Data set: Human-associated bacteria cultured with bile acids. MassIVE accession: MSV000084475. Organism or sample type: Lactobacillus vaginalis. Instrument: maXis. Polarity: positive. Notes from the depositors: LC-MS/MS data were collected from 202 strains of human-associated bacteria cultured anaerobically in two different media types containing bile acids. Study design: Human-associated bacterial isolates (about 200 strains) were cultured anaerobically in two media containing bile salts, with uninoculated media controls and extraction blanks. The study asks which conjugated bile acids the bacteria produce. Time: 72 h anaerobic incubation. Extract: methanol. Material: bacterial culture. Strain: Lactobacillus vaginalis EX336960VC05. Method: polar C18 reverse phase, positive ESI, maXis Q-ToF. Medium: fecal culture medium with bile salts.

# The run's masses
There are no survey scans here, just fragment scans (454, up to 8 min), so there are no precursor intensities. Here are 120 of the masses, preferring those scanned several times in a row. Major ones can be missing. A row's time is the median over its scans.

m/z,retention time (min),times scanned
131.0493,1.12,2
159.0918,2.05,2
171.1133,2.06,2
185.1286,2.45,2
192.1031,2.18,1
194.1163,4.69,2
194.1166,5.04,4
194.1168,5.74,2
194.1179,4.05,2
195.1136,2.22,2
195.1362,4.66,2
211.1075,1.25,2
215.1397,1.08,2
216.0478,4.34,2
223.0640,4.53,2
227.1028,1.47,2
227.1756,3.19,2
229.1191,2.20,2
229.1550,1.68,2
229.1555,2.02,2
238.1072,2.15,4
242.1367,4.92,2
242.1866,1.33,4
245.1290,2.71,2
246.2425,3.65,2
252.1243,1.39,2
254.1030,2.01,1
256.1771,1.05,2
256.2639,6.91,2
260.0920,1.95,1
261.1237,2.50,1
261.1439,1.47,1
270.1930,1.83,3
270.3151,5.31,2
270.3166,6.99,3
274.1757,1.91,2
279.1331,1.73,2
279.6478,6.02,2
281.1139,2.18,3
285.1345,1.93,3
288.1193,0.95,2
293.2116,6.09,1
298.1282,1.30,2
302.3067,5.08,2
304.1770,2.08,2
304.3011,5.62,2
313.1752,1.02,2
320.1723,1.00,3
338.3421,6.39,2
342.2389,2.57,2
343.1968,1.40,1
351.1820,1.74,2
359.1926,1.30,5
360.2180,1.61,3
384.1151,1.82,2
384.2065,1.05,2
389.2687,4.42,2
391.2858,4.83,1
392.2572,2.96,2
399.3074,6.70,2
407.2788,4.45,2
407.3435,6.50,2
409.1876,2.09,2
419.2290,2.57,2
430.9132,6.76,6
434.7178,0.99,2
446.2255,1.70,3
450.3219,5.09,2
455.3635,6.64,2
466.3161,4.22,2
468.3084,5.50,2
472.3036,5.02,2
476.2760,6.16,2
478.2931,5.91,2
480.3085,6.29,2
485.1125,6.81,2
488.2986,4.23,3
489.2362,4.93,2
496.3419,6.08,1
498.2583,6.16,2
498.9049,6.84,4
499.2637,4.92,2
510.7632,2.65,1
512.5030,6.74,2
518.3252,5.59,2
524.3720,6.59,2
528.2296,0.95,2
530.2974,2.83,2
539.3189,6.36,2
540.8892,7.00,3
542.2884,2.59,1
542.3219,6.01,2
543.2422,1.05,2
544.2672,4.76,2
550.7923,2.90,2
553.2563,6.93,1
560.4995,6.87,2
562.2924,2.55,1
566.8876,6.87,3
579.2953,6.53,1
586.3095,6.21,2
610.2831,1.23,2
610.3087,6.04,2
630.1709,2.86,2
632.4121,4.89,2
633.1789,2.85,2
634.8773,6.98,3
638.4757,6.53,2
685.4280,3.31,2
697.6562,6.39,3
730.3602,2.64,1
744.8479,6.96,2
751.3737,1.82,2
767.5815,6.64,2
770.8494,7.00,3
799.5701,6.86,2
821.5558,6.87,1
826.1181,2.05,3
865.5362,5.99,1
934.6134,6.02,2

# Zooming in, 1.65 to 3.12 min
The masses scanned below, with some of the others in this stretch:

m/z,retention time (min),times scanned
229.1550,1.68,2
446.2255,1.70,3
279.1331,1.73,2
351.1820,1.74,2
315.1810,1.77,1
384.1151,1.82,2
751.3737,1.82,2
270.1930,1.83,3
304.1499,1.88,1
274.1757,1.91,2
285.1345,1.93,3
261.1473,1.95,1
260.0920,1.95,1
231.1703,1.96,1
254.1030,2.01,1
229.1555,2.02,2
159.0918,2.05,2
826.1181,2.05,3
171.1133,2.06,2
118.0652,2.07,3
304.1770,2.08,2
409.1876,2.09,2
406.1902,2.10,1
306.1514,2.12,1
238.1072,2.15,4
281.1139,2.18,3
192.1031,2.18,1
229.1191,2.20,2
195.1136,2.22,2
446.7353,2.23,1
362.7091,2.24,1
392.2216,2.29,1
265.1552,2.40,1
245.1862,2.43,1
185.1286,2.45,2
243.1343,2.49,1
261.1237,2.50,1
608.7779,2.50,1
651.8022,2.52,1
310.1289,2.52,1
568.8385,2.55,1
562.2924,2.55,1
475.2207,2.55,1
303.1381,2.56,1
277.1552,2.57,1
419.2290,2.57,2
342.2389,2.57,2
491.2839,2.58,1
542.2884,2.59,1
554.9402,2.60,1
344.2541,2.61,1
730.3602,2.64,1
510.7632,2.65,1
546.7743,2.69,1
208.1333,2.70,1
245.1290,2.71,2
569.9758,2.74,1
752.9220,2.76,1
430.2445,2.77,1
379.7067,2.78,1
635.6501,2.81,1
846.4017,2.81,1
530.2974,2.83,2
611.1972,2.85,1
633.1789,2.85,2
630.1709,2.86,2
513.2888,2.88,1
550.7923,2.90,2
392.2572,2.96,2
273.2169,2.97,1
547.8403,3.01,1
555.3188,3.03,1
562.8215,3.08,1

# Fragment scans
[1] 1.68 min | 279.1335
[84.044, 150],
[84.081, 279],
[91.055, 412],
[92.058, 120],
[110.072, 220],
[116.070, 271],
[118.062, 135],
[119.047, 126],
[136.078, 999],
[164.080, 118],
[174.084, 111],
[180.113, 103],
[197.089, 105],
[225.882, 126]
The ion is C14H19N2O4+. This scan alone may not settle the call.

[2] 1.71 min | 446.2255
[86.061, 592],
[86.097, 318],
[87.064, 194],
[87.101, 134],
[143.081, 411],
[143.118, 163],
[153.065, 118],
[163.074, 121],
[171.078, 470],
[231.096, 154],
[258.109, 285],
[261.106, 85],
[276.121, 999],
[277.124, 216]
Ion C18H32N5O8+, likely [M+H]+ of C18H31N5O8; structure open. This scan alone may not settle the call. Estimated probability 0.88.
Assigned peaks:
- m/z 86.061 C4H8NO+
- m/z 86.097 C5H12N+
- m/z 143.081 C6H11N2O2+
- m/z 143.118 C7H15N2O+
- m/z 153.065 C5H7N5O+•
- m/z 163.074 C8H9N3O+•
- m/z 231.096 C7H13N5O4+•
- m/z 258.109 C10H16N3O5+
- m/z 261.106 C5H17N4O8+

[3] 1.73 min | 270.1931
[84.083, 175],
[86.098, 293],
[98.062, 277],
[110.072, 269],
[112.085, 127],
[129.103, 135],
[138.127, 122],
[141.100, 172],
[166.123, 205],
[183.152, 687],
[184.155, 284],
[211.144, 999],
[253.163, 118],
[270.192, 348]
Tentative composition C12H24N5O2+. This scan alone may not settle the call. Estimated probability 0.73.
Assigned peaks:
- m/z 86.098 C5H12N+
- m/z 129.103 C6H13N2O+
- m/z 138.127 C9H16N+
- m/z 166.123 C10H16NO+
- m/z 211.144 C11H19N2O2+ (loss of CH5N3)
- m/z 270.192 precursor
Chance of each structure for C12H23N5O2 [M+H]+:
- cyclo(L-Leu-Arg), CC(C)CC1NC(=O)C(CCCNC(=N)N)NC1=O: 24%
- CCC(C)C1NC(=O)C(CCCNC(=N)N)NC1=O (in silico): 3%
- something else: 73%

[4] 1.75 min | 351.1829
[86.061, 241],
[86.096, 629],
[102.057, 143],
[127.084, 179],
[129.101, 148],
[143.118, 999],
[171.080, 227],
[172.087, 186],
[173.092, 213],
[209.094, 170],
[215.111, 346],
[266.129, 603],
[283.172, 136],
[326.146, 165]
Tentative composition C19H28ClN2O2+. This scan alone may not settle the call.

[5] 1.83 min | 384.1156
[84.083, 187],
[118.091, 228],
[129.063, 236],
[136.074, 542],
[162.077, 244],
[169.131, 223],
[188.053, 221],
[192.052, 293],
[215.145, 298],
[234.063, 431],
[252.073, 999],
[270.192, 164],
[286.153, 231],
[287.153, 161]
[M+H]+ of C14H17N5O8; probably S-N6-succinyladenosine, O=C(O)CC(Nc1ncnc2c1ncn2C1OC(CO)C(O)C1O)C(=O)O or a near isomer. Estimated probability 0.74.
Assigned peaks:
- m/z 136.074 C6H8N4+•
- m/z 162.077 C7H8N5+
- m/z 192.052 C7H6N5O2+
- m/z 234.063 C9H8N5O3+
- m/z 252.073 C9H10N5O4+
Chance of each structure for C14H17N5O8 [M+H]+:
- S-N6-succinyladenosine, O=C(O)CC(Nc1ncnc2c1ncn2C1OC(CO)C(O)C1O)C(=O)O: 45%
- Nc1nc2c(c(=O)[nH]1)n(CC=CC(=O)O)c(=O)n2C1OC(CO)C(O)C1O: 14%
- something else: 41%

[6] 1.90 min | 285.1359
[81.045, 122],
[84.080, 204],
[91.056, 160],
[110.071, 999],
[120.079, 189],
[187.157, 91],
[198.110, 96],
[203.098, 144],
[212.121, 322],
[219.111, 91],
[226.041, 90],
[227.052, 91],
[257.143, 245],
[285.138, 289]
Ion C15H17N4O2+, likely [M+H]+ of C15H16N4O2; structure open. This scan alone may not settle the call. Estimated probability 0.75.
Assigned peaks:
- m/z 81.045 C4H5N2+
- m/z 84.080 C5H10N+
- m/z 110.071 C5H8N3+
- m/z 285.138 precursor
Chance of each structure for C15H16N4O2 [M+H]+:
- CYCLO(-HIS-PHE), O=C1NC(Cc2cnc[nH]2)C(=O)NC1Cc1ccccc1: 28%
- 3-benzyl-1-(1-methylpyrazol-3-yl)piperazine-2,5-dione, Cn1ccc(N2CC(=O)NC(Cc3ccccc3)C2=O)n1: 3%
- something else: 69%

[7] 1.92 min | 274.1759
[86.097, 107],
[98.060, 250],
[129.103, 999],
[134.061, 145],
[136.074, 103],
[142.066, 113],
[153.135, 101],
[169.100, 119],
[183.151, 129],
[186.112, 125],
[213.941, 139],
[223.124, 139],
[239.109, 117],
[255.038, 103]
Ion C12H24N3O4+, likely [M+H]+ of C12H23N3O4; structure open. This scan alone may not settle the call. Estimated probability 0.73.
Assigned peaks:
- m/z 86.097 C5H12N+
- m/z 98.060 C5H8NO+
- m/z 129.103 C6H13N2O+
- m/z 142.066 C10H8N+
- m/z 186.112 C9H16NO3+ (loss of C3H8N2O)
Chance of each structure for C12H23N3O4 [M+H]+:
- Gly-Val-Val, CC(C)C(NC(=O)C(NC(=O)CN)C(C)C)C(=O)O: 15%
- something else: 85%

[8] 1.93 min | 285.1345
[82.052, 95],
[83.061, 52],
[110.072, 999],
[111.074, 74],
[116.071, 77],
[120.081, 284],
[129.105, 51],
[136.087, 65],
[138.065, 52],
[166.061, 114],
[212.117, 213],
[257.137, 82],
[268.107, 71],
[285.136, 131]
Tentatively CYCLO(-HIS-PHE), O=C1NC(Cc2cnc[nH]2)C(=O)NC1Cc1ccccc1 or a related isomer (C15H16N4O2, [M+H]+). Estimated probability 0.58. Class: Carboxylic acids and derivatives.
Assigned peaks:
- m/z 83.061 C4H7N2+
- m/z 110.072 C5H8N3+
- m/z 116.071 C5H10NO2+
- m/z 120.081 C8H10N+
- m/z 136.087 C7H10N3+
- m/z 166.061 C7H8N3O2+
- m/z 268.107 C15H14N3O2+ (loss of NH3)
- m/z 285.136 precursor

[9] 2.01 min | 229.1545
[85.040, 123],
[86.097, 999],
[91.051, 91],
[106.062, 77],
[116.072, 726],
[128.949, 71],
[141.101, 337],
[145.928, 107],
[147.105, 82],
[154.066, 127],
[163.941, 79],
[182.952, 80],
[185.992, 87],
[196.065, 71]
Ion C11H21N2O3+, likely [M+H]+ of C11H20N2O3; structure open.

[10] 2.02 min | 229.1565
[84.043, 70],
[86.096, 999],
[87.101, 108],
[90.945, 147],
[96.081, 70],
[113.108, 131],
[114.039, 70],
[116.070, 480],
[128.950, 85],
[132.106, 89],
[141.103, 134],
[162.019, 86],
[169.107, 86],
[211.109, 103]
Fragments with one fitting formula: 141.103 C7H13N2O+, 113.108 C6H13N2+, 96.081 C6H10N+, 86.096 C5H12N+. No formula scored well. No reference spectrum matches.

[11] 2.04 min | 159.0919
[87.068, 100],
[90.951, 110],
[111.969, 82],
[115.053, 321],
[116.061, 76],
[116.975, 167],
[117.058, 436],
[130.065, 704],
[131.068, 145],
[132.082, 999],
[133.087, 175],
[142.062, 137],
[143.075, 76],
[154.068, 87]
The ion is C10H11N2+. This scan alone may not settle the call.

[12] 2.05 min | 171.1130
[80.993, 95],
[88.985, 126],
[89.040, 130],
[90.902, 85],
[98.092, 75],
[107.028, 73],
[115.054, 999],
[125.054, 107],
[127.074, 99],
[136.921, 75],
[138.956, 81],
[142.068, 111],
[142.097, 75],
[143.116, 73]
Tentative composition C8H15N2O2+. Some main peaks are unassigned, so the spectrum may be mixed.

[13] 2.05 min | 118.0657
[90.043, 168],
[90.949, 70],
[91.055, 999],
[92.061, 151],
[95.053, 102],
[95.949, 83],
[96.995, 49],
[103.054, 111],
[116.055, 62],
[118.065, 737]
The ion is C8H8N+. This scan alone may not settle the call. Estimated probability 0.98.
Assigned peaks:
- m/z 91.055 C7H7+ (loss of HCN)
- m/z 118.065 precursor

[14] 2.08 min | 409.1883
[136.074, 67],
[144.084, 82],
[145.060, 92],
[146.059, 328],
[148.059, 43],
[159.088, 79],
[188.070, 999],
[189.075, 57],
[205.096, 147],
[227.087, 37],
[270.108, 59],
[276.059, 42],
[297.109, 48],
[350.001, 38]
Ion C22H25N4O4+, likely [M+H]+ of C22H24N4O4; structure open. Estimated probability 0.88.
Assigned peaks:
- m/z 146.059 C7H6N4+•
- m/z 159.088 C5H11N4O2+
- m/z 188.070 C11H10NO2+

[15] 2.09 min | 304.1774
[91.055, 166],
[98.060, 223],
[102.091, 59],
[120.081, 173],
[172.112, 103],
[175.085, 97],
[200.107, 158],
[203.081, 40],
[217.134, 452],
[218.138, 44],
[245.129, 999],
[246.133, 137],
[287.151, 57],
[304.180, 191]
[M+H]+ of C15H21N5O2; probably N=C(N)NCCCC1NC(=O)C(Cc2ccccc2)NC1=O or a near isomer. Estimated probability 0.73.
Assigned peaks:
- m/z 91.055 C7H7+
- m/z 98.060 C5H8NO+
- m/z 102.091 C5H12NO+
- m/z 120.081 C8H10N+
- m/z 172.112 C12H14N+
- m/z 200.107 C13H14NO+
- m/z 203.081 C11H11N2O2+
- m/z 217.134 C13H17N2O+ (loss of C2H5N3O)
- m/z 245.129 C14H17N2O2+ (loss of CH5N3)
- m/z 287.151 C15H19N4O2+ (loss of NH3)
- m/z 304.180 precursor

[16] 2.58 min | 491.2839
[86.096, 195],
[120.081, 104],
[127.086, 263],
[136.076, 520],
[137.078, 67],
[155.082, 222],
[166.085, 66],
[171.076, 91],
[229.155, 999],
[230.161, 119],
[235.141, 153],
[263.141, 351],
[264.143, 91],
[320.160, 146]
Tentative composition C25H39N4O6+. This scan alone may not settle the call. Estimated probability 0.87.
Assigned peaks:
- m/z 86.096 C5H12N+
- m/z 120.081 C8H10N+
- m/z 136.076 C8H10NO+
- m/z 155.082 C7H11N2O2+
- m/z 171.076 C7H11N2O3+
- m/z 229.155 C11H21N2O3+
- m/z 235.141 C8H19N4O4+
- m/z 263.141 C17H17N3+•
- m/z 320.160 C16H22N3O4+
Chance of each structure for C25H38N4O6 [M+H]+:
- tyrosyl-l-valyl-l-prolyl-l-leucine, CC(C)CC(NC(=O)C1CCCN1C(=O)C(NC(=O)C(N)Cc1ccc(O)cc1)C(C)C)C(=O)O: 18%
- CCC(C)C(NC(=O)C1CCCN1C(=O)C(NC(=O)C(N)Cc1ccc(O)cc1)C(C)C)C(=O)O (in silico): 3%
- something else: 79%

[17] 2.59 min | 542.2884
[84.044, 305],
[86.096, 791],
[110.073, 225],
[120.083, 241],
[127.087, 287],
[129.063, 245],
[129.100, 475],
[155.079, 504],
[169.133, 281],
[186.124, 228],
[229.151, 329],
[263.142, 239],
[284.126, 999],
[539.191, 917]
Fragments with one fitting formula: 127.087 C6H11N2O+, 86.096 C5H12N+, 84.044 C4H6NO+. No formula scored well. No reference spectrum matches.

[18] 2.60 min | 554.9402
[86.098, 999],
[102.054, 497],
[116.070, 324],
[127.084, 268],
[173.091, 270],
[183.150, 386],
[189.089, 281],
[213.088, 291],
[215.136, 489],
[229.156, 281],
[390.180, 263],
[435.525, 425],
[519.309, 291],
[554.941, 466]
Fragments with one fitting formula: 116.070 C5H10NO2+, 102.054 C4H8NO2+, 86.098 C5H12N+. No formula scored well. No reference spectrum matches.

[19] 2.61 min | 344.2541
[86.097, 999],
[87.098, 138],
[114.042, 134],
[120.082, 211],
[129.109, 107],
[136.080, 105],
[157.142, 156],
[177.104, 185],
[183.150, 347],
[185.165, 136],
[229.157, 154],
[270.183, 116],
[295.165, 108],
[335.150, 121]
Tentative composition C17H34N3O4+. This scan alone may not settle the call. Estimated probability 0.89.
Assigned peaks:
- m/z 86.097 C5H12N+
- m/z 183.150 C10H19N2O+
- m/z 185.165 C10H21N2O+
- m/z 229.157 C14H19N3+•
Chance of each structure for C17H33N3O4 [M+H]+:
- Leu-Val-Ile, CCC(C)C(NC(=O)C(NC(=O)C(N)CC(C)C)C(C)C)C(=O)O: 4%
- Leu-Val-Leu, CC(C)CC(N)C(=O)NC(C(=O)NC(CC(C)C)C(=O)O)C(C)C: 4%
- Ile-Val-Leu, CCC(C)C(N)C(=O)NC(C(=O)NC(CC(C)C)C(=O)O)C(C)C: 3%
- something else: 89%

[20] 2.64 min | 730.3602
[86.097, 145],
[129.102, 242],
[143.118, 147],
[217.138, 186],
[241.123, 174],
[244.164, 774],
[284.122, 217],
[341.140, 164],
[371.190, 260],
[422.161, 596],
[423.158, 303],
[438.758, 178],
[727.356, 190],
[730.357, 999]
Fragments with one fitting formula: 86.097 C5H12N+. No formula scored well. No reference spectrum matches.

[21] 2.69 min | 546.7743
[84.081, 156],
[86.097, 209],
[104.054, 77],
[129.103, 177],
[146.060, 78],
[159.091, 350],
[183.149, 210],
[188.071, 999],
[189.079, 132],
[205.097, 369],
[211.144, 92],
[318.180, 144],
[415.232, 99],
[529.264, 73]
Fragments with one fitting formula: 159.091 C10H11N2+, 86.097 C5H12N+, 84.081 C5H10N+. No formula scored well. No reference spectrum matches.

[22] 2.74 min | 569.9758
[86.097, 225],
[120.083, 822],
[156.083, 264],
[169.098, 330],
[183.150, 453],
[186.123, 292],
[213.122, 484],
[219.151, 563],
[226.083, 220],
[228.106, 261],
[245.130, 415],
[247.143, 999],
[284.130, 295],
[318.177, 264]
Fragments with one fitting formula: 86.097 C5H12N+. No formula scored well. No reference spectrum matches.

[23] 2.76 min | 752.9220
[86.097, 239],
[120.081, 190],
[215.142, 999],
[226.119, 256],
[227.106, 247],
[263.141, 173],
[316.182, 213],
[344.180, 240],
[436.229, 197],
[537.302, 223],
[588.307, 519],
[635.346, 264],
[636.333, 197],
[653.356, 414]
Fragments with one fitting formula: 120.081 C8H10N+, 86.097 C5H12N+. No formula scored well. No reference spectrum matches.

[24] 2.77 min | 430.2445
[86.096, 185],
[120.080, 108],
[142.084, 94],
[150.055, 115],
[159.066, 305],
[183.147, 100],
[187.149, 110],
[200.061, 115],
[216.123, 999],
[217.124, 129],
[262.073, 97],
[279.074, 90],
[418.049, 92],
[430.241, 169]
Tentative composition C21H36NO8+. This scan alone may not settle the call. Estimated probability 0.78.
Assigned peaks:
- m/z 86.096 C5H12N+
- m/z 120.080 C8H10N+
- m/z 150.055 C8H8NO2+
- m/z 159.066 C7H11O4+
- m/z 187.149 C14H19+
- m/z 216.123 C10H18NO4+
- m/z 430.241 precursor

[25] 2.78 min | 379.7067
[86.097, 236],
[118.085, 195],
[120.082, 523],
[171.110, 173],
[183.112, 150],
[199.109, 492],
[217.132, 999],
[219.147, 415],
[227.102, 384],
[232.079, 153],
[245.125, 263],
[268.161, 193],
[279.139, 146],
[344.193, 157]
Fragments with one fitting formula: 120.082 C8H10N+, 86.097 C5H12N+. No formula scored well. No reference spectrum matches.

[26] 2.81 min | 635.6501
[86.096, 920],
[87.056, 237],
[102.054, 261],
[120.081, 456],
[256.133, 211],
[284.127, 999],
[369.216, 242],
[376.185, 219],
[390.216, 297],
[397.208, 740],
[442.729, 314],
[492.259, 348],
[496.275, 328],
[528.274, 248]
Fragments with one fitting formula: 120.081 C8H10N+, 87.056 C3H7N2O+, 86.096 C5H12N+. No formula scored well. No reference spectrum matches.

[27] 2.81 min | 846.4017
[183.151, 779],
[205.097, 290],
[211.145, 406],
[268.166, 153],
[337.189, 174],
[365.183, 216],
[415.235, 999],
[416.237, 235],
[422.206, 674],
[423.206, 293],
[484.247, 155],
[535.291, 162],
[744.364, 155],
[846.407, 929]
No formula scored well. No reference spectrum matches.

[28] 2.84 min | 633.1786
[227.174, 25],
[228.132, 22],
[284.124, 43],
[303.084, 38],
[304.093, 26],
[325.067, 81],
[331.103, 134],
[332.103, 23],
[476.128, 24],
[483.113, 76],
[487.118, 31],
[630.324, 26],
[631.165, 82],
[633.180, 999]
No formula scored well. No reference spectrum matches.

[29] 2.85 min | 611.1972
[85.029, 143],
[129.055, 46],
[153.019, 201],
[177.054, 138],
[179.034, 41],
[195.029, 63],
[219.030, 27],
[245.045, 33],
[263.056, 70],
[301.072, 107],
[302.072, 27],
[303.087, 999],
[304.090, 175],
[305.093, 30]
Tentatively Hesperidin, COc1ccc(C2CC(=O)c3c(O)cc(OC4OC(COC5OC(C)C(O)C(O)C5O)C(O)C(O)C4O)cc3O2)cc1O or a related isomer (C28H34O15, [M+H]+). Estimated probability 0.52.
Assigned peaks:
- m/z 85.029 C4H5O2+
- m/z 129.055 C6H9O3+
- m/z 153.019 C7H5O4+
- m/z 177.054 C10H9O3+
- m/z 179.034 C9H7O4+
- m/z 195.029 C9H7O5+
- m/z 263.056 C13H11O6+
- m/z 301.072 C16H13O6+
- m/z 303.087 C16H15O6+

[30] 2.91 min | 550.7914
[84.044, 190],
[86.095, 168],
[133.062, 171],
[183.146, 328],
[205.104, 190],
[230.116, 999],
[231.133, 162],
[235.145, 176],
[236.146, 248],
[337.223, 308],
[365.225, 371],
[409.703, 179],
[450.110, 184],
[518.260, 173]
Fragments with one fitting formula: 84.044 C4H6NO+. No formula scored well. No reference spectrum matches.

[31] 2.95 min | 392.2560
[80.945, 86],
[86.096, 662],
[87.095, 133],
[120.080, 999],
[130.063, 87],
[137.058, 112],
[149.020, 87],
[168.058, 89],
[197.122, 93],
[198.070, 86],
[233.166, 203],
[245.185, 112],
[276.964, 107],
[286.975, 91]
Ion C21H34N3O4+, likely [M+H]+ of C21H33N3O4; structure open. Estimated probability 0.78.
Assigned peaks:
- m/z 86.096 C5H12N+
- m/z 120.080 C8H10N+
- m/z 137.058 C6H7N3O+•
- m/z 233.166 C14H21N2O+
Chance of each structure for C21H33N3O4 [M+H]+:
- Leu-Phe-Leu, CC(C)CC(N)C(=O)NC(Cc1ccccc1)C(=O)NC(CC(C)C)C(=O)O: 10%
- Leu-Leu-Phe, CC(C)CC(N)C(=O)NC(CC(C)C)C(=O)NC(Cc1ccccc1)C(=O)O: 8%
- Ile-Phe-Ile, CCC(C)C(N)C(=O)NC(Cc1ccccc1)C(=O)NC(C(=O)O)C(C)CC: 5%
- Leu-Phe-Ile, CCC(C)C(NC(=O)C(Cc1ccccc1)NC(=O)C(N)CC(C)C)C(=O)O: 5%
- Phe-Leu-Leu, CC(C)CC(NC(=O)C(CC(C)C)NC(=O)C(N)Cc1ccccc1)C(=O)O: 4%
- something else: 68%

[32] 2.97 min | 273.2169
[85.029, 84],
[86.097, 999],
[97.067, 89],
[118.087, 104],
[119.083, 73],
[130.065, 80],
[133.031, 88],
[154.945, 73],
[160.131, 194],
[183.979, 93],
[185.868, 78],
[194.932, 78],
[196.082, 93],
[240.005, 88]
Ion C14H29N2O3+, likely [M+H]+ of C14H28N2O3; structure open. Estimated probability 0.77.
Assigned peaks:
- m/z 85.029 C4H5O2+
- m/z 86.097 C5H12N+
- m/z 118.087 C5H12NO2+
- m/z 130.065 C9H8N+

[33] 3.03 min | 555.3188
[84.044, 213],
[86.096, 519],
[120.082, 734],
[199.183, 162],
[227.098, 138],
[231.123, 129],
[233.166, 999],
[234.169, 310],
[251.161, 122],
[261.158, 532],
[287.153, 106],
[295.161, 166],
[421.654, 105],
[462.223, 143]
Tentative composition C30H43N4O6+. Estimated probability 0.57.
Assigned peaks:
- m/z 84.044 C4H6NO+
- m/z 86.096 C5H12N+
- m/z 120.082 C8H10N+
- m/z 227.098 C5H15N4O6+
- m/z 231.123 C11H19O5+
- m/z 233.166 C14H21N2O+
- m/z 251.161 C10H23N2O5+
- m/z 287.153 C17H21NO3+•
- m/z 295.161 C10H23N4O6+

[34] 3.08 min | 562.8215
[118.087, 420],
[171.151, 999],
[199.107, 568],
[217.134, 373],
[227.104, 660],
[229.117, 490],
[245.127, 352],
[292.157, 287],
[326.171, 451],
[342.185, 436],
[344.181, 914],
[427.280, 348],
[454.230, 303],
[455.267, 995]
Fragments with one fitting formula: 118.087 C5H12NO2+. No formula scored well. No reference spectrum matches.

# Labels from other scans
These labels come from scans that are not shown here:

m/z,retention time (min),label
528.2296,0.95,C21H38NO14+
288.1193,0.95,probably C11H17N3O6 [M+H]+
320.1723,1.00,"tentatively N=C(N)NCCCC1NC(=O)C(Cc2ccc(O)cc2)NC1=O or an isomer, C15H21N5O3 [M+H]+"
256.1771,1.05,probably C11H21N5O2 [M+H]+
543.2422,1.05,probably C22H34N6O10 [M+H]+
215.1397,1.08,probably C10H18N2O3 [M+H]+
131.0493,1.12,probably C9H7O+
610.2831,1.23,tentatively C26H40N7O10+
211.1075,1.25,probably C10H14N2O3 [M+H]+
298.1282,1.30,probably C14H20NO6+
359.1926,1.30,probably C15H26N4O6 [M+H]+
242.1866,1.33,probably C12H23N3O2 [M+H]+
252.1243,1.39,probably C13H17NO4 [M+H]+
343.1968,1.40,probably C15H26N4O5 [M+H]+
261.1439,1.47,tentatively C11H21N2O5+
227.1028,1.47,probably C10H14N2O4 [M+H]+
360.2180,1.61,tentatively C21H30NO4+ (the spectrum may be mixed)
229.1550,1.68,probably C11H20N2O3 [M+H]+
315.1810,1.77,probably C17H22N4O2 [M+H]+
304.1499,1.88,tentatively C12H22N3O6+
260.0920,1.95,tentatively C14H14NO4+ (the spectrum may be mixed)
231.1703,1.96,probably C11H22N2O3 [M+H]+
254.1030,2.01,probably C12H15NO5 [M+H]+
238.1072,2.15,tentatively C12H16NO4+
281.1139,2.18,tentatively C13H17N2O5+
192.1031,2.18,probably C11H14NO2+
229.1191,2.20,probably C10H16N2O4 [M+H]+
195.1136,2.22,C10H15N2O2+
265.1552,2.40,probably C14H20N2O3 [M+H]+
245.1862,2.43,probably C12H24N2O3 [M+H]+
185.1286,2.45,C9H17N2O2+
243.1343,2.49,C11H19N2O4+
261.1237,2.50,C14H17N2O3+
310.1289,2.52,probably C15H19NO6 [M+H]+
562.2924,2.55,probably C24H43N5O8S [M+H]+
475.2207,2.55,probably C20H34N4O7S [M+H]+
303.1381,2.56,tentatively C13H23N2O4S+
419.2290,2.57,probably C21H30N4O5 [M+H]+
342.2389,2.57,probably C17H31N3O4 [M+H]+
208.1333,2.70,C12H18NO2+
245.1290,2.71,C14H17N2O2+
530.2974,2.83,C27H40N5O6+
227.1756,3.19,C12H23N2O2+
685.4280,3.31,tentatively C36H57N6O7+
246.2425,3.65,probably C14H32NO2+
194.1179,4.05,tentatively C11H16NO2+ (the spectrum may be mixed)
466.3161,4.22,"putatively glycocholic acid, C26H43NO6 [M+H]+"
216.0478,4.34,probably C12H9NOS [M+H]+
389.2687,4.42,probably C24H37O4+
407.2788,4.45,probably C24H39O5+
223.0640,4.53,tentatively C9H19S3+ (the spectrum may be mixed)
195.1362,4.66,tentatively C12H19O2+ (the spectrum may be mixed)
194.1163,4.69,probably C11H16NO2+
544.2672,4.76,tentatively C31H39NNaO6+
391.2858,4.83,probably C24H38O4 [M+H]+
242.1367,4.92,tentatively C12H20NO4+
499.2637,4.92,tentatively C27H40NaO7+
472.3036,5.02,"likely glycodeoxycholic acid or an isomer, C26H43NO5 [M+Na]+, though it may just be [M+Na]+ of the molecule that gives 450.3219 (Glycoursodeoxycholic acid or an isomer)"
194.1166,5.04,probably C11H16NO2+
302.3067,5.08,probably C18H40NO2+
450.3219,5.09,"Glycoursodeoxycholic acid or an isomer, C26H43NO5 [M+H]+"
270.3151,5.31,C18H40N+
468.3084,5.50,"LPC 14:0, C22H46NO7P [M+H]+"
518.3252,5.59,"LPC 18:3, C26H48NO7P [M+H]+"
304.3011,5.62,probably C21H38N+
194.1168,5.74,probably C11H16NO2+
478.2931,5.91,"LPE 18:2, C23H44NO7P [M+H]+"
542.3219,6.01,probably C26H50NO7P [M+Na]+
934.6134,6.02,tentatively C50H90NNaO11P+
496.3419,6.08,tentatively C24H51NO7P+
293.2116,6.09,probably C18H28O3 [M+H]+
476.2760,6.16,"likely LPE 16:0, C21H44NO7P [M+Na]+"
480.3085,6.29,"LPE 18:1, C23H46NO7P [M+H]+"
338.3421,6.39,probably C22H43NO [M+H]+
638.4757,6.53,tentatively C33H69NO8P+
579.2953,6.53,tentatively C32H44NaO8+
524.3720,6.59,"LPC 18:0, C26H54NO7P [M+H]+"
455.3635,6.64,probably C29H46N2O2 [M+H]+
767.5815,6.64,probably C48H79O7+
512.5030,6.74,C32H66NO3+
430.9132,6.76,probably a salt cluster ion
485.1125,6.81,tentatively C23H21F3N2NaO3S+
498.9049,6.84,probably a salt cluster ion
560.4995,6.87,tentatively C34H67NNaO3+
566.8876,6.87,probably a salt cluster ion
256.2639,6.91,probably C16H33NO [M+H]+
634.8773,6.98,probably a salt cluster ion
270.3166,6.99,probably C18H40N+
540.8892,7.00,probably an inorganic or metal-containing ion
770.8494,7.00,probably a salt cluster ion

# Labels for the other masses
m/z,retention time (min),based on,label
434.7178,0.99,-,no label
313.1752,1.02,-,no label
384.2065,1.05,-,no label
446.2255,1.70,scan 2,probably C18H31N5O8 [M+H]+
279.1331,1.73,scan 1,probably C14H19N2O4+
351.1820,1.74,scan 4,tentatively C19H28ClN2O2+
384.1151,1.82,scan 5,"likely S-N6-succinyladenosine or an isomer, C14H17N5O8 [M+H]+"
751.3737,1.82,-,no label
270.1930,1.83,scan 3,tentatively C12H24N5O2+
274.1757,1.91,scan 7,probably C12H23N3O4 [M+H]+
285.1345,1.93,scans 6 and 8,"tentatively CYCLO(-HIS-PHE) or an isomer, C15H16N4O2 [M+H]+"
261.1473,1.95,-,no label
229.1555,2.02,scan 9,probably C11H20N2O3 [M+H]+
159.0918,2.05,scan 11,probably C10H11N2+
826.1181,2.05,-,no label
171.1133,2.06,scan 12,tentatively C8H15N2O2+ (the spectrum may be mixed)
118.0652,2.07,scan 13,probably C8H8N+
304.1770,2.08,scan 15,"likely N=C(N)NCCCC1NC(=O)C(Cc2ccccc2)NC1=O or an isomer, C15H21N5O2 [M+H]+"
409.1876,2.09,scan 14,probably C22H24N4O4 [M+H]+
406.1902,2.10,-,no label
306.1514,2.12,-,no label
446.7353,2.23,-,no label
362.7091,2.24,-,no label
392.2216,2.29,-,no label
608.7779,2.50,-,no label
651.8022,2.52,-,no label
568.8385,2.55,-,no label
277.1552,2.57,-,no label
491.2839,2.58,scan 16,tentatively C25H39N4O6+
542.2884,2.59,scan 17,no label
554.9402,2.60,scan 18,no label
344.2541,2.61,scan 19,tentatively C17H34N3O4+
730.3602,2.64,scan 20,no label
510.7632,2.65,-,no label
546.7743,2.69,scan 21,no label
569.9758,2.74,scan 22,no label
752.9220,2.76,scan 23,no label
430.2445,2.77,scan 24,tentatively C21H36NO8+
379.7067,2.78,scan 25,no label
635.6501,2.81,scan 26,no label
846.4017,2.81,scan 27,no label
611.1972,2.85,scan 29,"tentatively Hesperidin or an isomer, C28H34O15 [M+H]+"
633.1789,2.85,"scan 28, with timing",probably [M+Na]+ of the molecule that gives 611.1972 (tentatively Hesperidin or an isomer)
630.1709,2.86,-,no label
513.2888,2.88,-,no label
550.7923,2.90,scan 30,no label
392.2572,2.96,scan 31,probably C21H33N3O4 [M+H]+
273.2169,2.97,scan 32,probably C14H28N2O3 [M+H]+
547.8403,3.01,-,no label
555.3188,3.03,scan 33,tentatively C30H43N4O6+
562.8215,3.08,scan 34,no label
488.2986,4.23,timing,probably [M+Na]+ of the molecule that gives 466.3161 (putatively glycocholic acid)
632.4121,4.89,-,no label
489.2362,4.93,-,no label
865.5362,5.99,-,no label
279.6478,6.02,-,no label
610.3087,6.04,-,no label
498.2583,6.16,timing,probably [M+2Na-H]+ of the molecule that gives 476.2760 (likely LPE 16:0)
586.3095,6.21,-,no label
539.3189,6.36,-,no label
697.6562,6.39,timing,probably [2M+Na]+ of the molecule that gives 338.3421 (C22H43NO)
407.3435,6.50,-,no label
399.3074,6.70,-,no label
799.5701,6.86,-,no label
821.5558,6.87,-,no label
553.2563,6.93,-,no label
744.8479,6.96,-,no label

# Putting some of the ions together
- At 2.85 min, 2 masses probably come from one molecule, tentatively Hesperidin or an isomer (C28H34O15): 611.1972 [M+H]+ and 633.1789 [M+Na]+.
- At 4.22 min, 2 masses probably come from one molecule, putatively glycocholic acid (C26H43NO6): 466.3161 [M+H]+ and 488.2986 [M+Na]+.
- At 6.16 min, 2 masses probably come from one molecule, likely LPE 16:0 (C21H44NO7P): 476.2760 [M+Na]+ and 498.2583 [M+2Na-H]+.
- At 6.39 min, 2 masses probably come from one molecule, C22H43NO: 338.3421 [M+H]+ and 697.6562 [2M+Na]+.